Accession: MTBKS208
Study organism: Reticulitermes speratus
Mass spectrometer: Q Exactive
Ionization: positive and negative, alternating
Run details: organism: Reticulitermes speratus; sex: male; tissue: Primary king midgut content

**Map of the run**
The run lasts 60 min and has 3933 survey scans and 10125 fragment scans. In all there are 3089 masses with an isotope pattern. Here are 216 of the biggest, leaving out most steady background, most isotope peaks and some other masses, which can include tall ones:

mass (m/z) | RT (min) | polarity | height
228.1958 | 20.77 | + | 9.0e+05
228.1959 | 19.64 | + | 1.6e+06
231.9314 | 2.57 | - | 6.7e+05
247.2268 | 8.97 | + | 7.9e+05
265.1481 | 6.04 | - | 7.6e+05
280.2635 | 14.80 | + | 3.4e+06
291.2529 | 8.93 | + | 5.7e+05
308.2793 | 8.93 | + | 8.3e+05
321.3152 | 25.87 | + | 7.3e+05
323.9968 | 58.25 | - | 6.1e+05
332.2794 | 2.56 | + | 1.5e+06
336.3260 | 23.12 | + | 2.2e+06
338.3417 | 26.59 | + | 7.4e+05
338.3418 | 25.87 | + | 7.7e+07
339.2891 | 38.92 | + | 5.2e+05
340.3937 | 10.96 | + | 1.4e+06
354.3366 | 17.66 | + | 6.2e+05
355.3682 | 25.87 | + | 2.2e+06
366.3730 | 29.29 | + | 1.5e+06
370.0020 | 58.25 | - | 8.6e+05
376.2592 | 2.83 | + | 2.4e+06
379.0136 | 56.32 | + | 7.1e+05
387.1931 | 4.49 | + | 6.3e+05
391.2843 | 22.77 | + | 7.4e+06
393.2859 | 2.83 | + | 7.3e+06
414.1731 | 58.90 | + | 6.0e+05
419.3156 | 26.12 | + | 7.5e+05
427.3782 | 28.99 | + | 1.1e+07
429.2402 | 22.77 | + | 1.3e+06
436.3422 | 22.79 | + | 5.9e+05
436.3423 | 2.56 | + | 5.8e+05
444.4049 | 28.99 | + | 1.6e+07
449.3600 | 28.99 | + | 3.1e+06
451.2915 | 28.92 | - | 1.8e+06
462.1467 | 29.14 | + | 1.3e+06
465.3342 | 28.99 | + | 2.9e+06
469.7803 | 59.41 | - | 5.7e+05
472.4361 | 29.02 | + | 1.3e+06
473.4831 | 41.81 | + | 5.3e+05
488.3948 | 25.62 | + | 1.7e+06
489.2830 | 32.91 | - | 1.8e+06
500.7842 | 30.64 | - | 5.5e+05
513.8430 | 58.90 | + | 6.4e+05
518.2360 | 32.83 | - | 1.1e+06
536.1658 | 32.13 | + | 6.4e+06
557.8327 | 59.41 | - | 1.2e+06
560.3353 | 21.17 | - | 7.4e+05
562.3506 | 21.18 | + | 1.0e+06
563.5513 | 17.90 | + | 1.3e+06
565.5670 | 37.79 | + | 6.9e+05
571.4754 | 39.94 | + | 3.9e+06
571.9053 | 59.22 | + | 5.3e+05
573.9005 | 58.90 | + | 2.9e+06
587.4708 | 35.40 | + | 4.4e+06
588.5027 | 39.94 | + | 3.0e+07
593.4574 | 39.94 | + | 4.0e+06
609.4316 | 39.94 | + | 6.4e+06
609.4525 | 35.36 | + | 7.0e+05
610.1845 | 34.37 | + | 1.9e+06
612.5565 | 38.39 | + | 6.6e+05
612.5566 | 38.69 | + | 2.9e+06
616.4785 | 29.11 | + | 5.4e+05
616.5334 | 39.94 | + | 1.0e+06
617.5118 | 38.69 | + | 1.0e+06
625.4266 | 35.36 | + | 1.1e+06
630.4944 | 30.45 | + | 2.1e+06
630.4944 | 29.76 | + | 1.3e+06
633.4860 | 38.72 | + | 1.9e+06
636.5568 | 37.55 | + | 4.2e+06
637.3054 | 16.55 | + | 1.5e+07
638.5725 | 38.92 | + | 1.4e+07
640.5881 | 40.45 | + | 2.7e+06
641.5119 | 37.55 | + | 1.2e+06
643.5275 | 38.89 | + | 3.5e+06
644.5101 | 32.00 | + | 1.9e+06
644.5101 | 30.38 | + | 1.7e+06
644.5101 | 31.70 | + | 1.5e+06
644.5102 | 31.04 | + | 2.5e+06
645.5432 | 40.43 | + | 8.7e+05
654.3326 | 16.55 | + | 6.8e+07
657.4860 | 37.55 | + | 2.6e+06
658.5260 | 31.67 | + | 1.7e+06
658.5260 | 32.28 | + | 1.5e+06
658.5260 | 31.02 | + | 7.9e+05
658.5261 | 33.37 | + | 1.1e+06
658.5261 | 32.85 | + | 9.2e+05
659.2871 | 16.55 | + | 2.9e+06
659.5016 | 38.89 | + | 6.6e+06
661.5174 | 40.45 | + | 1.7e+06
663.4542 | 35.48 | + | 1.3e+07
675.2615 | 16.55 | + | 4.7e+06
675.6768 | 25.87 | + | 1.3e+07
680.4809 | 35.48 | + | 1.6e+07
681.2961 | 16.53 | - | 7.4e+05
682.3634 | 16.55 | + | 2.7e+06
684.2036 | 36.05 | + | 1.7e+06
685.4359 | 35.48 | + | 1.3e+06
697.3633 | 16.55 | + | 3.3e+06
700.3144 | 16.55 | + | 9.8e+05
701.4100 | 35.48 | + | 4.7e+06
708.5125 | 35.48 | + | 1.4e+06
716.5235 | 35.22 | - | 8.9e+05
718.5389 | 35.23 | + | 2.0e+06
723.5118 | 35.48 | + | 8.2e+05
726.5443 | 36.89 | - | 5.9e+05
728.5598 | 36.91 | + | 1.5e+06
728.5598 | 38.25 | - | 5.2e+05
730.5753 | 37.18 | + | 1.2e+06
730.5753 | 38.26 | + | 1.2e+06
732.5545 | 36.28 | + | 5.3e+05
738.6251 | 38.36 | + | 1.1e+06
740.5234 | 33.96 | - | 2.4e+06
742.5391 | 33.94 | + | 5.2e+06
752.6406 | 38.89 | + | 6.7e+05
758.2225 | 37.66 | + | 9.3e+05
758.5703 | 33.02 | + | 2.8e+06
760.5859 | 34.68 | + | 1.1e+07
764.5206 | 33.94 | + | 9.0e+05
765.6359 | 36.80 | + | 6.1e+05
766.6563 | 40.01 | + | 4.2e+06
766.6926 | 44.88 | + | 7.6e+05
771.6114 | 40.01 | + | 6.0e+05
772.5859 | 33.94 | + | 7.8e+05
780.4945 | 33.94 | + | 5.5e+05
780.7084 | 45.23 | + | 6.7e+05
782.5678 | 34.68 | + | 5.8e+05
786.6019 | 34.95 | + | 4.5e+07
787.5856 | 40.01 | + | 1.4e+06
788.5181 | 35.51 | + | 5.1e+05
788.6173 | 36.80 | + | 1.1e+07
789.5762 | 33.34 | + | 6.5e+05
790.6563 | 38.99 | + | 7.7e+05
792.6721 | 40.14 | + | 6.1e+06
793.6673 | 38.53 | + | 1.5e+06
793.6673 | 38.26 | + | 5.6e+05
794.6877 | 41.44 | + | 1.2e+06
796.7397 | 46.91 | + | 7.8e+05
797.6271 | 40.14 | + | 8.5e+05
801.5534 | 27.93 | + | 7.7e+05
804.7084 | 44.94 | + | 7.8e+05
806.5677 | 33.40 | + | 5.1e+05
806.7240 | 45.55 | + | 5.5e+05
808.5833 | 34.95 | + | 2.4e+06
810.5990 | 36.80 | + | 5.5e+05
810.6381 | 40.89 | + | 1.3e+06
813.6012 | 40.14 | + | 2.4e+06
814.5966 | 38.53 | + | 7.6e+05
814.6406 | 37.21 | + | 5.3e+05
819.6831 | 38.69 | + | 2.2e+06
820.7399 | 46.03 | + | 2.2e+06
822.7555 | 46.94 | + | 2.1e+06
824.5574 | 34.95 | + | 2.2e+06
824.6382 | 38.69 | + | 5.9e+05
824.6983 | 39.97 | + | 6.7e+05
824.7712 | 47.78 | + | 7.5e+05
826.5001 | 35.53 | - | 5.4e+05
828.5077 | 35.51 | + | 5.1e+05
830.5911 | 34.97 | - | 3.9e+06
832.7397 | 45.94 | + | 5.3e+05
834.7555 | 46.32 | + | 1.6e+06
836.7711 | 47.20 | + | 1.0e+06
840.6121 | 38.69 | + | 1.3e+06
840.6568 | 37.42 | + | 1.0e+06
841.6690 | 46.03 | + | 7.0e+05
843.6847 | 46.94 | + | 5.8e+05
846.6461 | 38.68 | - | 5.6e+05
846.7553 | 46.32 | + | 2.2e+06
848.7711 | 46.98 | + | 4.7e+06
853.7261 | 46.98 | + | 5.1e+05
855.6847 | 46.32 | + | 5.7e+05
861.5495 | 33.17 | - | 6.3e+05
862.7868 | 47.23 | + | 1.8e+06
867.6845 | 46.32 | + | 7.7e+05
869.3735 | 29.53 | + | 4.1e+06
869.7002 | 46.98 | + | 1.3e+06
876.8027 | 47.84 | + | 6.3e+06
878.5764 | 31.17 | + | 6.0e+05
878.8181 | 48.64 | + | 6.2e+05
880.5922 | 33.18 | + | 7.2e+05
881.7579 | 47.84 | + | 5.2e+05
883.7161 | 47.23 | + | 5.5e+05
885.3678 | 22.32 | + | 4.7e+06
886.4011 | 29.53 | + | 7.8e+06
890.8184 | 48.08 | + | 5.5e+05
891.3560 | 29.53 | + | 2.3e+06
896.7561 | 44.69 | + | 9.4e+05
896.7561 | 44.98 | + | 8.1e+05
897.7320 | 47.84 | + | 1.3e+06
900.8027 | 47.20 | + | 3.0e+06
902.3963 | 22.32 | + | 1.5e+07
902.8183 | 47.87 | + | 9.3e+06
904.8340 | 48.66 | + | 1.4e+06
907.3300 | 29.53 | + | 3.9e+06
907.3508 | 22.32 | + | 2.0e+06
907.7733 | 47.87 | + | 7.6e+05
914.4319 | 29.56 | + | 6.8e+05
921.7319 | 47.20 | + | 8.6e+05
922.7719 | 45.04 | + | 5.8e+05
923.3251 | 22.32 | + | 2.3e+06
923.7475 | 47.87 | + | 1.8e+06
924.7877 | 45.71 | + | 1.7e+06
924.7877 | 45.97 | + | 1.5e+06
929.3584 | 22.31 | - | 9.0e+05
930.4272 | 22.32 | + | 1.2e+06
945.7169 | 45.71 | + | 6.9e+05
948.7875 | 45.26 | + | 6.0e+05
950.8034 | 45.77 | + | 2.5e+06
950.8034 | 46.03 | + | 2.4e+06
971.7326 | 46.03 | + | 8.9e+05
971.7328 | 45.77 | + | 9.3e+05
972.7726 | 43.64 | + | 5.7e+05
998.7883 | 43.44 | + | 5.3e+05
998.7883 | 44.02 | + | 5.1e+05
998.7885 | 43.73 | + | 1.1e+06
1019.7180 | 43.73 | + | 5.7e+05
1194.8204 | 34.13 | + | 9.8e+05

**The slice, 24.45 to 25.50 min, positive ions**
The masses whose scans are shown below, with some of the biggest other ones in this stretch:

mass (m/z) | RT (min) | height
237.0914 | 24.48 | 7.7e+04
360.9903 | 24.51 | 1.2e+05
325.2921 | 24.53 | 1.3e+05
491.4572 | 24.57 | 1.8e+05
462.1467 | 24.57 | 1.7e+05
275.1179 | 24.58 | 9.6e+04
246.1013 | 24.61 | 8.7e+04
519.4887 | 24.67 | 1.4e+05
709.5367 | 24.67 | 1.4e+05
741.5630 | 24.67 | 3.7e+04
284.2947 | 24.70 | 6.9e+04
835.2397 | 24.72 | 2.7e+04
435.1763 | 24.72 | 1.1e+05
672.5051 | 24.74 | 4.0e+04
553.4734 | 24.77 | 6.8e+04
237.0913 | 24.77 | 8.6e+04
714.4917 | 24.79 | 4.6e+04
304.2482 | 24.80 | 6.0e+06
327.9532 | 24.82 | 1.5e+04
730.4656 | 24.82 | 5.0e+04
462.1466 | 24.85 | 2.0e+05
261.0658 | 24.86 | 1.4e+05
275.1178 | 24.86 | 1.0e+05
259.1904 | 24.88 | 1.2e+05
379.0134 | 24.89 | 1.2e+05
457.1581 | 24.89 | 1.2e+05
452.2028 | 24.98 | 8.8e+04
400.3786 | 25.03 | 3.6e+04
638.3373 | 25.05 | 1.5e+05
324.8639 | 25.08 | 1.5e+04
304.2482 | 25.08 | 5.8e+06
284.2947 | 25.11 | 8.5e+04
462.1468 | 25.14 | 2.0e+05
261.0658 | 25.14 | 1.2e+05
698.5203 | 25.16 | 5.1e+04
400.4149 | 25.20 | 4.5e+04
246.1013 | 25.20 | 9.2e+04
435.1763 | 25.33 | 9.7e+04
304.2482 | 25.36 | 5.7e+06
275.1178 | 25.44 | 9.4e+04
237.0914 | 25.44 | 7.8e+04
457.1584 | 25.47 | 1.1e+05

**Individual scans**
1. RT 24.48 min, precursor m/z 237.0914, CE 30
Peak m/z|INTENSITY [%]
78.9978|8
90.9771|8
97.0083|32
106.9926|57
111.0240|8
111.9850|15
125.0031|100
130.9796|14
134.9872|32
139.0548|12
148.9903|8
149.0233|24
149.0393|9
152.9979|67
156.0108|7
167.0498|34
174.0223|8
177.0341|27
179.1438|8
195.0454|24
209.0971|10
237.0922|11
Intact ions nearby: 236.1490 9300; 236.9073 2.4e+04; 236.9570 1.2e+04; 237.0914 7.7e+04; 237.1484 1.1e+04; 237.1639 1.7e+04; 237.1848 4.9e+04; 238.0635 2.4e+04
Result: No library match. No confident formula. The spectrum may be mixed.

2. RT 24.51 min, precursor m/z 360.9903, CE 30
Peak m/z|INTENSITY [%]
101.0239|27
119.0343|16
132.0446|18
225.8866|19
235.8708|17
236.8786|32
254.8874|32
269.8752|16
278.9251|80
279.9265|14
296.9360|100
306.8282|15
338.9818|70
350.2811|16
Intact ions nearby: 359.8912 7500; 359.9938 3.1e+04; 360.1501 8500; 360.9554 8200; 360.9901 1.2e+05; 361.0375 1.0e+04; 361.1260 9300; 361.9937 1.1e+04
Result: Likely inorganic or metal-containing ion. Estimated probability 0.80.

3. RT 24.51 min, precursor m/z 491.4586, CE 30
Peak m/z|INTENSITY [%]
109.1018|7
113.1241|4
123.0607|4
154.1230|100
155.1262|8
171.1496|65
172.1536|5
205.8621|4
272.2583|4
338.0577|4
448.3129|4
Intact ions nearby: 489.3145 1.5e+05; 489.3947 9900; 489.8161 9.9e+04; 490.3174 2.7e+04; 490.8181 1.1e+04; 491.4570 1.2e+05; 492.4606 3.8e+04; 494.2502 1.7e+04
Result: Ion C31H59N2O2+, likely [M+H]+ of C31H58N2O2; structure open. Estimated probability 0.85.
Peak formulas, by exact mass: 272.2583 C16H34NO2+ | 171.1496 C9H19N2O+ | 154.1230 C9H16NO+ | 109.1018 C8H13+

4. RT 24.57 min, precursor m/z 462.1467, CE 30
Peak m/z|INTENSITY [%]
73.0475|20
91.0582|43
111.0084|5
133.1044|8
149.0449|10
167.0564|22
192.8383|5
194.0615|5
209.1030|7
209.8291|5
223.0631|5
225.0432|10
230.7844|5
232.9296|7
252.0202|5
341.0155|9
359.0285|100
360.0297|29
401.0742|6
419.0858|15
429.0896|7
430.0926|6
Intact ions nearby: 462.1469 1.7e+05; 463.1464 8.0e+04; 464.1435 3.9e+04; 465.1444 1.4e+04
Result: Likely siloxane background ion. Estimated probability 0.95.

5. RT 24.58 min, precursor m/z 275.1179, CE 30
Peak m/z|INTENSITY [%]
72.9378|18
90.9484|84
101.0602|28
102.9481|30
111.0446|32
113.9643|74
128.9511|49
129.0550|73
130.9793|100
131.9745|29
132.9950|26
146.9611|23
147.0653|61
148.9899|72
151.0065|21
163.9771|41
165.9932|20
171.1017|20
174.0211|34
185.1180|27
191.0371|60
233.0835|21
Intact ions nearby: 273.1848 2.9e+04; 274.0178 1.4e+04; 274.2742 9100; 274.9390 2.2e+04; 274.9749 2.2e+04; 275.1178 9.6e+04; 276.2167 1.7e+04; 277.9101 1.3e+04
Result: Likely iron adduct ion: FeC11H25NO3+. Estimated probability 0.91.

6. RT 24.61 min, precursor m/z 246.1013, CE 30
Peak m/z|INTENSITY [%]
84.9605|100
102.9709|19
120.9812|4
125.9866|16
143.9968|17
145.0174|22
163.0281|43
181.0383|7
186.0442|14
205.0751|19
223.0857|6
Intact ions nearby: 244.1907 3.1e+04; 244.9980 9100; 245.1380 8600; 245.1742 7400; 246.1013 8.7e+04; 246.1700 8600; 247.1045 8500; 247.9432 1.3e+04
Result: Likely calcium adduct ion: CaC9H20NO4+. Estimated probability 0.85.

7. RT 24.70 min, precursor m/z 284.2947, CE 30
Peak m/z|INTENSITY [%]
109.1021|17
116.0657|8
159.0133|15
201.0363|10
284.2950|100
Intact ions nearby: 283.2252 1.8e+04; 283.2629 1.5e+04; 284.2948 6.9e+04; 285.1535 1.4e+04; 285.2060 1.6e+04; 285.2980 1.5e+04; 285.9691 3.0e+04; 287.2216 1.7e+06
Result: Best ion formula, uncertain: C18H38NO+.

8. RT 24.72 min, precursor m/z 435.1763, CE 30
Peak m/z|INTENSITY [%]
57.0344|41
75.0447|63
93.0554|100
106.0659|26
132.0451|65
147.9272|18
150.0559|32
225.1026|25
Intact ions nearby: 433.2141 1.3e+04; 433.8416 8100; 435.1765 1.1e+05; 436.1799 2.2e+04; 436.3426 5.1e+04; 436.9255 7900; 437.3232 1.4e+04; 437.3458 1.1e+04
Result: Best ion formula, uncertain: C21H27N2O8+. Estimated probability 0.63.
Peak formulas, by exact mass: 225.1026 C14H13N2O+ | 150.0559 C8H8NO2+ | 132.0451 C8H6NO+ | 106.0659 C7H8N+ | 93.0554 C3H9O3+ | 75.0447 C3H7O2+ | 57.0344 C3H5O+
Ranked candidates for C21H26N2O8 [M+H]+: O=C(Nc1ccc(Cc2ccc(NC(=O)OCC(O)CO)cc2)cc1)OCC(O)CO (in silico) 0.18 | something else 0.82

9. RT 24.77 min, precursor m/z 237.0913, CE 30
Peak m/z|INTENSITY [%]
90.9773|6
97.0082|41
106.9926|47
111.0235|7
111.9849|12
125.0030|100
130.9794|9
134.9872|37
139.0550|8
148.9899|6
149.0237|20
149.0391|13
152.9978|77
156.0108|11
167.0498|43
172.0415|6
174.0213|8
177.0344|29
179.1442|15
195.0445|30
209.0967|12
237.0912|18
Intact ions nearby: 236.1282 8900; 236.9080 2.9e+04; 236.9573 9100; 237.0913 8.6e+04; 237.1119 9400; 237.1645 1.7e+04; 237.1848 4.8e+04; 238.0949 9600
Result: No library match. No confident formula. The spectrum may be mixed.

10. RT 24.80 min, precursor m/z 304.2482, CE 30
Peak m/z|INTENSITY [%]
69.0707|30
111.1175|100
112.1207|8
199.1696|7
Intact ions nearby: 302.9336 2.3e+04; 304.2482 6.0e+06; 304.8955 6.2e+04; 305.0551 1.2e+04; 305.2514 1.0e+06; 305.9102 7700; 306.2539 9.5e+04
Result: [M+NH4]+ of C16H30O4, probably 2,2,4-Trimethyl-1,3-pentadienol diisobutyrate, CC(C)C(=O)OCC(C)(C)C(OC(=O)C(C)C)C(C)C. Estimated probability 0.87.
Peak formulas, by exact mass: 199.1696 C12H23O2+ | 111.1175 C8H15+ | 69.0707 C5H9+
Ranked candidates for C16H30O4 [M+NH4]+: 2,2,4-Trimethyl-1,3-pentadienol diisobutyrate, CC(C)C(=O)OCC(C)(C)C(OC(=O)C(C)C)C(C)C 0.87 | (3-butanoyloxy-2,2,4-trimethylpentyl) butanoate, CCCC(=O)OCC(C)(C)C(OC(=O)CCC)C(C)C 0.04 | something else 0.09

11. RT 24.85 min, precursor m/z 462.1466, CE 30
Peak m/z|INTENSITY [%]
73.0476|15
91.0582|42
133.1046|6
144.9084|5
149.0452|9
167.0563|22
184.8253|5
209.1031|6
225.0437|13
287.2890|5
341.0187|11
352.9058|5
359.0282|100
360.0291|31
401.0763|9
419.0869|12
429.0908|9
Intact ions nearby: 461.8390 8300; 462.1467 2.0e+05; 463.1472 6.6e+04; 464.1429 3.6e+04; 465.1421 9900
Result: Likely siloxane background ion. Estimated probability 0.95.

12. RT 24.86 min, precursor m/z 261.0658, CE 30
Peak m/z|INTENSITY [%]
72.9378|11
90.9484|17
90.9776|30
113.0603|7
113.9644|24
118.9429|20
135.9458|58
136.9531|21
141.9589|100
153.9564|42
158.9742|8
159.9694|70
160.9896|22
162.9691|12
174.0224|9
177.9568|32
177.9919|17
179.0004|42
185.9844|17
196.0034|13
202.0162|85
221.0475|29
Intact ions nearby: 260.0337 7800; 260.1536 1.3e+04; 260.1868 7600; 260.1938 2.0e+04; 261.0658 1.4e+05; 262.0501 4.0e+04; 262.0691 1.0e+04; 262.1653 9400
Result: Likely iron adduct ion: FeC9H19NO4+. Estimated probability 0.83.

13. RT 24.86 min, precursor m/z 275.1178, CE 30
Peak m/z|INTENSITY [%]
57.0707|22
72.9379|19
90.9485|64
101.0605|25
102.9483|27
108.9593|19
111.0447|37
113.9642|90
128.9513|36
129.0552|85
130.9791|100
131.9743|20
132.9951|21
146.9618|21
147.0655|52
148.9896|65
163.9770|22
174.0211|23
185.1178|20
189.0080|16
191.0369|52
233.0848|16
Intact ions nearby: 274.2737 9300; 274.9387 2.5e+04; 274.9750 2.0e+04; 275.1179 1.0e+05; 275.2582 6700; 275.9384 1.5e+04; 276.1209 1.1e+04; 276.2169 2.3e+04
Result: Likely iron adduct ion: FeC11H25NO3+. Estimated probability 0.91.

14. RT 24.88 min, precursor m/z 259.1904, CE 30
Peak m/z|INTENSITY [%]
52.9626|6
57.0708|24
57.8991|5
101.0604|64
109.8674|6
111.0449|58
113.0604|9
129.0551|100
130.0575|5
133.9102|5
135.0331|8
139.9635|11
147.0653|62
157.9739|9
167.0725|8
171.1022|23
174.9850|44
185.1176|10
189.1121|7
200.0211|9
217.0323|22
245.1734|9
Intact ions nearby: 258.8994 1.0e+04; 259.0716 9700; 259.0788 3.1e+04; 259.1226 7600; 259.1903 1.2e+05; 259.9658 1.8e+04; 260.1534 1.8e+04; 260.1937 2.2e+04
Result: [M+H]+ of C14H26O4; best candidate, uncertain: dibutyladipate, CCCCOC(=O)CCCCC(=O)OCCCC. Estimated probability 0.54. Class: Fatty Acyls.
Peak formulas, by exact mass: 189.1121 C9H17O4+ loss of C5H10 | 185.1176 C10H17O3+ loss of C4H10O | 171.1022 C9H15O3+ loss of C5H12O | 147.0653 C6H11O4+ | 129.0551 C6H9O3+ | 113.0604 C6H9O2+ | 111.0449 C6H7O2+ | 101.0604 C5H9O2+ | 57.0708 C4H9+
Ranked candidates for C14H26O4 [M+H]+: dibutyladipate, CCCCOC(=O)CCCCC(=O)OCCCC 0.54 | Diisobutyl adipate, CC(C)COC(=O)CCCCC(=O)OCC(C)C 0.19 | something else 0.27

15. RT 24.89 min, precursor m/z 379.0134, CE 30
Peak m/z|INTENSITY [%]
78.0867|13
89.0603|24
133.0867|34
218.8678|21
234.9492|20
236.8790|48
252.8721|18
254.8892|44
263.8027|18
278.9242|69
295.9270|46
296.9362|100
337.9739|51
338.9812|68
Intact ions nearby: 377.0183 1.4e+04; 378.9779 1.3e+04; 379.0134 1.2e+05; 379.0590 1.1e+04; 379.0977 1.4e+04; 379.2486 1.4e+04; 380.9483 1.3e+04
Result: Likely inorganic or metal-containing ion. Estimated probability 0.80.

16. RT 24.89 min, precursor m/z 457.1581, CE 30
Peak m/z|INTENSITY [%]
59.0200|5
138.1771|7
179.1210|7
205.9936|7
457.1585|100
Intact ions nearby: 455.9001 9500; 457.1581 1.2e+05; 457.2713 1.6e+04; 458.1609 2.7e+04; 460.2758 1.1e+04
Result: Composition C21H26N2NaO8+; not identified further. This ion alone may not settle the call.

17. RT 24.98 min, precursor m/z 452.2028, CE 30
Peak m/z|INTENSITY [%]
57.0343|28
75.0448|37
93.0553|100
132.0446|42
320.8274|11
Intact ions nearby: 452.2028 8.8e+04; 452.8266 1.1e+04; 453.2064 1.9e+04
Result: Ion C21H30N3O8+, likely [M+NH4]+ of C21H26N2O8; structure open. Estimated probability 0.88. Class: Benzene and substituted derivatives. This scan alone may not settle the call.
Peak formulas, by exact mass: 132.0446 C8H6NO+ | 93.0553 C3H9O3+ | 75.0448 C3H7O2+ | 57.0343 C3H5O+
Ranked candidates for C21H26N2O8 [M+NH4]+: O=C(Nc1ccc(Cc2ccc(NC(=O)OCC(O)CO)cc2)cc1)OCC(O)CO (in silico) 0.17 | O=C(Nc1ccc(Cc2ccc(NC(=O)OC(CO)CO)cc2)cc1)OC(CO)CO 0.05 | something else 0.78

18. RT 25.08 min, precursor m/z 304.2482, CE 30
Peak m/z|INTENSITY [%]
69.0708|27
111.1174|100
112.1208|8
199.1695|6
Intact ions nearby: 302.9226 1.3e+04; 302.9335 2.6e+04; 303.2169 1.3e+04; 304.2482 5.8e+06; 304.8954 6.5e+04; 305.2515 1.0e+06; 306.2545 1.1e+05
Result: [M+NH4]+ of C16H30O4, probably 2,2,4-Trimethyl-1,3-pentadienol diisobutyrate, CC(C)C(=O)OCC(C)(C)C(OC(=O)C(C)C)C(C)C. Estimated probability 0.87. Class: Carboxylic acids and derivatives.
Peak formulas, by exact mass: 199.1695 C12H23O2+ | 111.1174 C8H15+ | 69.0708 C5H9+
Ranked candidates for C16H30O4 [M+NH4]+: 2,2,4-Trimethyl-1,3-pentadienol diisobutyrate, CC(C)C(=O)OCC(C)(C)C(OC(=O)C(C)C)C(C)C 0.87 | (3-butanoyloxy-2,2,4-trimethylpentyl) butanoate, CCCC(=O)OCC(C)(C)C(OC(=O)CCC)C(C)C 0.04 | something else 0.09

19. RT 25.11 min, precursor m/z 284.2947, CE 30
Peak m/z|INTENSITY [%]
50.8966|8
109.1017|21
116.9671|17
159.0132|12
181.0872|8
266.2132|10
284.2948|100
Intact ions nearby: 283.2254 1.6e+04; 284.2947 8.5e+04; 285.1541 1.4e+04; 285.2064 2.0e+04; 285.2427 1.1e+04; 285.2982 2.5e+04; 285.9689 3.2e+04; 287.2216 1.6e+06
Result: Best ion formula, uncertain: C18H38NO+.

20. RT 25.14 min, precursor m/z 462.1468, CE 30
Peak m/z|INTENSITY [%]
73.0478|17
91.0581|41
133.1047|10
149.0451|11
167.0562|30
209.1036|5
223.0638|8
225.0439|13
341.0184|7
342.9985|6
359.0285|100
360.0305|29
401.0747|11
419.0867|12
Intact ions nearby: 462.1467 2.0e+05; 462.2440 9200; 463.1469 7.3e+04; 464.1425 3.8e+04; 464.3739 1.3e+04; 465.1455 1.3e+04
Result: Likely siloxane background ion. Estimated probability 0.95.

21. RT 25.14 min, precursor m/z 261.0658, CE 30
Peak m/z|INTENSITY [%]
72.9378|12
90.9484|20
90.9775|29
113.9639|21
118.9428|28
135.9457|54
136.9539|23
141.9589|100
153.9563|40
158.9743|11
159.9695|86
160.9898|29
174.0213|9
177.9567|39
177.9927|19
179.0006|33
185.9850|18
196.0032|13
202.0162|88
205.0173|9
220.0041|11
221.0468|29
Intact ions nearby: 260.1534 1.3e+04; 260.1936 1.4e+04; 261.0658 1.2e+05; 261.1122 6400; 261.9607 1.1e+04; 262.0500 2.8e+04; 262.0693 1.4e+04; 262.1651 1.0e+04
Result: Likely iron adduct ion: FeC9H19NO4+. Estimated probability 0.83.

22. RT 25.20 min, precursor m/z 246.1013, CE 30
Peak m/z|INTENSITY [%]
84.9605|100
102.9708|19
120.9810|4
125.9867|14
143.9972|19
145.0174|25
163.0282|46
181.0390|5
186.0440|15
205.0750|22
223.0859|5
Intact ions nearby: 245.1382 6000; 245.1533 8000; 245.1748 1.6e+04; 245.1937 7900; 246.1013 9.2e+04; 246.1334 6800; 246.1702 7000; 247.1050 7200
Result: Likely calcium adduct ion: CaC9H20NO4+. Estimated probability 0.85.

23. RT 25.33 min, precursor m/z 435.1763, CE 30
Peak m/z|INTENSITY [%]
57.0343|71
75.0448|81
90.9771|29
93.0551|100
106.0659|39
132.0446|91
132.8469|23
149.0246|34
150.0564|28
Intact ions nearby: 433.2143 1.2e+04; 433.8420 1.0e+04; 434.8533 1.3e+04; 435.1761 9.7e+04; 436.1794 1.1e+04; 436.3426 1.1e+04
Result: Best ion formula, uncertain: C21H27N2O8+. Estimated probability 0.63.
Peak formulas, by exact mass: 150.0564 C8H8NO2+ | 149.0246 C8H5O3+ | 132.0446 C8H6NO+ | 106.0659 C7H8N+ | 93.0551 C3H9O3+ | 75.0448 C3H7O2+ | 57.0343 C3H5O+
Ranked candidates for C21H26N2O8 [M+H]+: O=C(Nc1ccc(Cc2ccc(NC(=O)OCC(O)CO)cc2)cc1)OCC(O)CO (in silico) 0.18 | something else 0.82

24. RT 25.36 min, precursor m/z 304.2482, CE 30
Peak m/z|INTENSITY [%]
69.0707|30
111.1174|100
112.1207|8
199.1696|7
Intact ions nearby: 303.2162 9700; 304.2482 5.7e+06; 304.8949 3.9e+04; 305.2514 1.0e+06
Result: [M+NH4]+ of C16H30O4, probably 2,2,4-Trimethyl-1,3-pentadienol diisobutyrate, CC(C)C(=O)OCC(C)(C)C(OC(=O)C(C)C)C(C)C. Estimated probability 0.87. Class: Carboxylic acids and derivatives.
Peak formulas, by exact mass: 199.1696 C12H23O2+ | 111.1174 C8H15+ | 69.0707 C5H9+
Ranked candidates for C16H30O4 [M+NH4]+: 2,2,4-Trimethyl-1,3-pentadienol diisobutyrate, CC(C)C(=O)OCC(C)(C)C(OC(=O)C(C)C)C(C)C 0.87 | (3-butanoyloxy-2,2,4-trimethylpentyl) butanoate, CCCC(=O)OCC(C)(C)C(OC(=O)CCC)C(C)C 0.04 | something else 0.09

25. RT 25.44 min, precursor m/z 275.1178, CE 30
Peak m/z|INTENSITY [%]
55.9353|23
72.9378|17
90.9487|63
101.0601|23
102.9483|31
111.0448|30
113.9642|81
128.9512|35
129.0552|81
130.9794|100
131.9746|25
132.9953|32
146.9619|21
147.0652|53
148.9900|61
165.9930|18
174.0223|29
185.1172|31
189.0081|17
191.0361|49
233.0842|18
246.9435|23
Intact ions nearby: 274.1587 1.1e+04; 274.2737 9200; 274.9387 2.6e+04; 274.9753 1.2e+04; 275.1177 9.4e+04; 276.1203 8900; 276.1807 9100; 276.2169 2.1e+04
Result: Likely iron adduct ion: FeC11H25NO3+. Estimated probability 0.91.

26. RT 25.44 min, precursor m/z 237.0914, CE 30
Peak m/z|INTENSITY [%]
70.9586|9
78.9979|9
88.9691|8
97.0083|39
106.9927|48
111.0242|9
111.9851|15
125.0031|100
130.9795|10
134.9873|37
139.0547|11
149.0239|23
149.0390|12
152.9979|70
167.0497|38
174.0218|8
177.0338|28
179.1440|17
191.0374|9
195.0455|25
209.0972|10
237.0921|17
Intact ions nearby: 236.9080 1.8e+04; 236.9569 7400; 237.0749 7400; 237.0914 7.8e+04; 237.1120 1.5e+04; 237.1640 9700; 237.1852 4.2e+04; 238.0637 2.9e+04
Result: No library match. No confident formula. The spectrum may be mixed.

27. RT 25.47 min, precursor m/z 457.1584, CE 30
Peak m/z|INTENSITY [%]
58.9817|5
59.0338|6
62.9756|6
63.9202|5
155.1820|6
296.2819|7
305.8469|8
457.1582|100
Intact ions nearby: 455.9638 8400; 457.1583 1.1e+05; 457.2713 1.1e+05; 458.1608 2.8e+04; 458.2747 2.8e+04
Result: Best ion formula, uncertain: C21H26N2NaO8+. This ion alone may not settle the call. The spectrum may be mixed.

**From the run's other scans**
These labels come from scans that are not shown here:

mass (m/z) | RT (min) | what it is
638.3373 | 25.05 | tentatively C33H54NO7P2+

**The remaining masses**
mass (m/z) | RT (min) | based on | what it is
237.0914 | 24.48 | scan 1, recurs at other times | unlabelled (perhaps background, or a peak's tail)
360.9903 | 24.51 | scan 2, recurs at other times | probably an inorganic or metal-containing ion (perhaps background, or a peak's tail)
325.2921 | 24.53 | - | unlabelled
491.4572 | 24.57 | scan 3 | probably C31H58N2O2 [M+H]+
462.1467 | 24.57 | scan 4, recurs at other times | probably a siloxane background ion (perhaps background, or a peak's tail)
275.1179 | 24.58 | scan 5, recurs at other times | probably an iron adduct ion (perhaps background, or a peak's tail)
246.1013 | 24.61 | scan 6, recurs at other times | probably a calcium adduct ion (perhaps background, or a peak's tail)
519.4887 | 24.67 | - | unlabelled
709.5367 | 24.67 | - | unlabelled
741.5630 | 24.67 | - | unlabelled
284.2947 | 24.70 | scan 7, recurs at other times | tentatively C18H38NO+ (perhaps background, or a peak's tail)
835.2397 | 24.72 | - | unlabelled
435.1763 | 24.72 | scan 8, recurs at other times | tentatively C21H27N2O8+ (perhaps background, or a peak's tail)
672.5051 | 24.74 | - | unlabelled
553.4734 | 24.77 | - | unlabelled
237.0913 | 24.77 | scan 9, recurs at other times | unlabelled (perhaps background, or a peak's tail)
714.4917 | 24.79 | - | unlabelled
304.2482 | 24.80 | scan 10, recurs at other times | likely 2,2,4-Trimethyl-1,3-pentadienol diisobutyrate, C16H30O4 [M+NH4]+, usually a lab contaminant (perhaps background, or a peak's tail)
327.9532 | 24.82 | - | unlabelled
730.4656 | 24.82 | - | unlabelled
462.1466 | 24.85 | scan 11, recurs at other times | probably a siloxane background ion (perhaps background, or a peak's tail)
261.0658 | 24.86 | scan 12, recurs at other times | probably an iron adduct ion (perhaps background, or a peak's tail)
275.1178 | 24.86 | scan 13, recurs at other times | probably an iron adduct ion (perhaps background, or a peak's tail)
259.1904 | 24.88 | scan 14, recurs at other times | tentatively dibutyladipate, C14H26O4 [M+H]+, usually a lab contaminant (perhaps background, or a peak's tail)
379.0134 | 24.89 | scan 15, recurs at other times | probably an inorganic or metal-containing ion (perhaps background, or a peak's tail)
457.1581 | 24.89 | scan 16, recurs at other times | probably C21H26N2NaO8+ (perhaps background, or a peak's tail)
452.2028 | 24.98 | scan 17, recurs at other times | probably C21H26N2O8 [M+NH4]+ (perhaps background, or a peak's tail)
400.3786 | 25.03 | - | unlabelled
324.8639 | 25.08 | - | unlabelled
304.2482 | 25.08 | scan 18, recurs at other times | likely 2,2,4-Trimethyl-1,3-pentadienol diisobutyrate, C16H30O4 [M+NH4]+, usually a lab contaminant (perhaps background, or a peak's tail)
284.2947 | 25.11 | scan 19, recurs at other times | tentatively C18H38NO+ (perhaps background, or a peak's tail)
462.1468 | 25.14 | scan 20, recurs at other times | probably a siloxane background ion (perhaps background, or a peak's tail)
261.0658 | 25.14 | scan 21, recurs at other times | probably an iron adduct ion (perhaps background, or a peak's tail)
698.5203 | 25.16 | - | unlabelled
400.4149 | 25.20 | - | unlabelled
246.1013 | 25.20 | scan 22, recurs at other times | probably a calcium adduct ion (perhaps background, or a peak's tail)
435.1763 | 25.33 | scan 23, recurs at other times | tentatively C21H27N2O8+ (perhaps background, or a peak's tail)
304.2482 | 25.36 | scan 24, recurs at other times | likely 2,2,4-Trimethyl-1,3-pentadienol diisobutyrate, C16H30O4 [M+NH4]+, usually a lab contaminant (perhaps background, or a peak's tail)
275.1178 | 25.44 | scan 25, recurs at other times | probably an iron adduct ion (perhaps background, or a peak's tail)
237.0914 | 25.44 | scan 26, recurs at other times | unlabelled (perhaps background, or a peak's tail)
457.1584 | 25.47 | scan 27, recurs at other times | tentatively C21H26N2NaO8+ (the spectrum may be mixed) (perhaps background, or a peak's tail)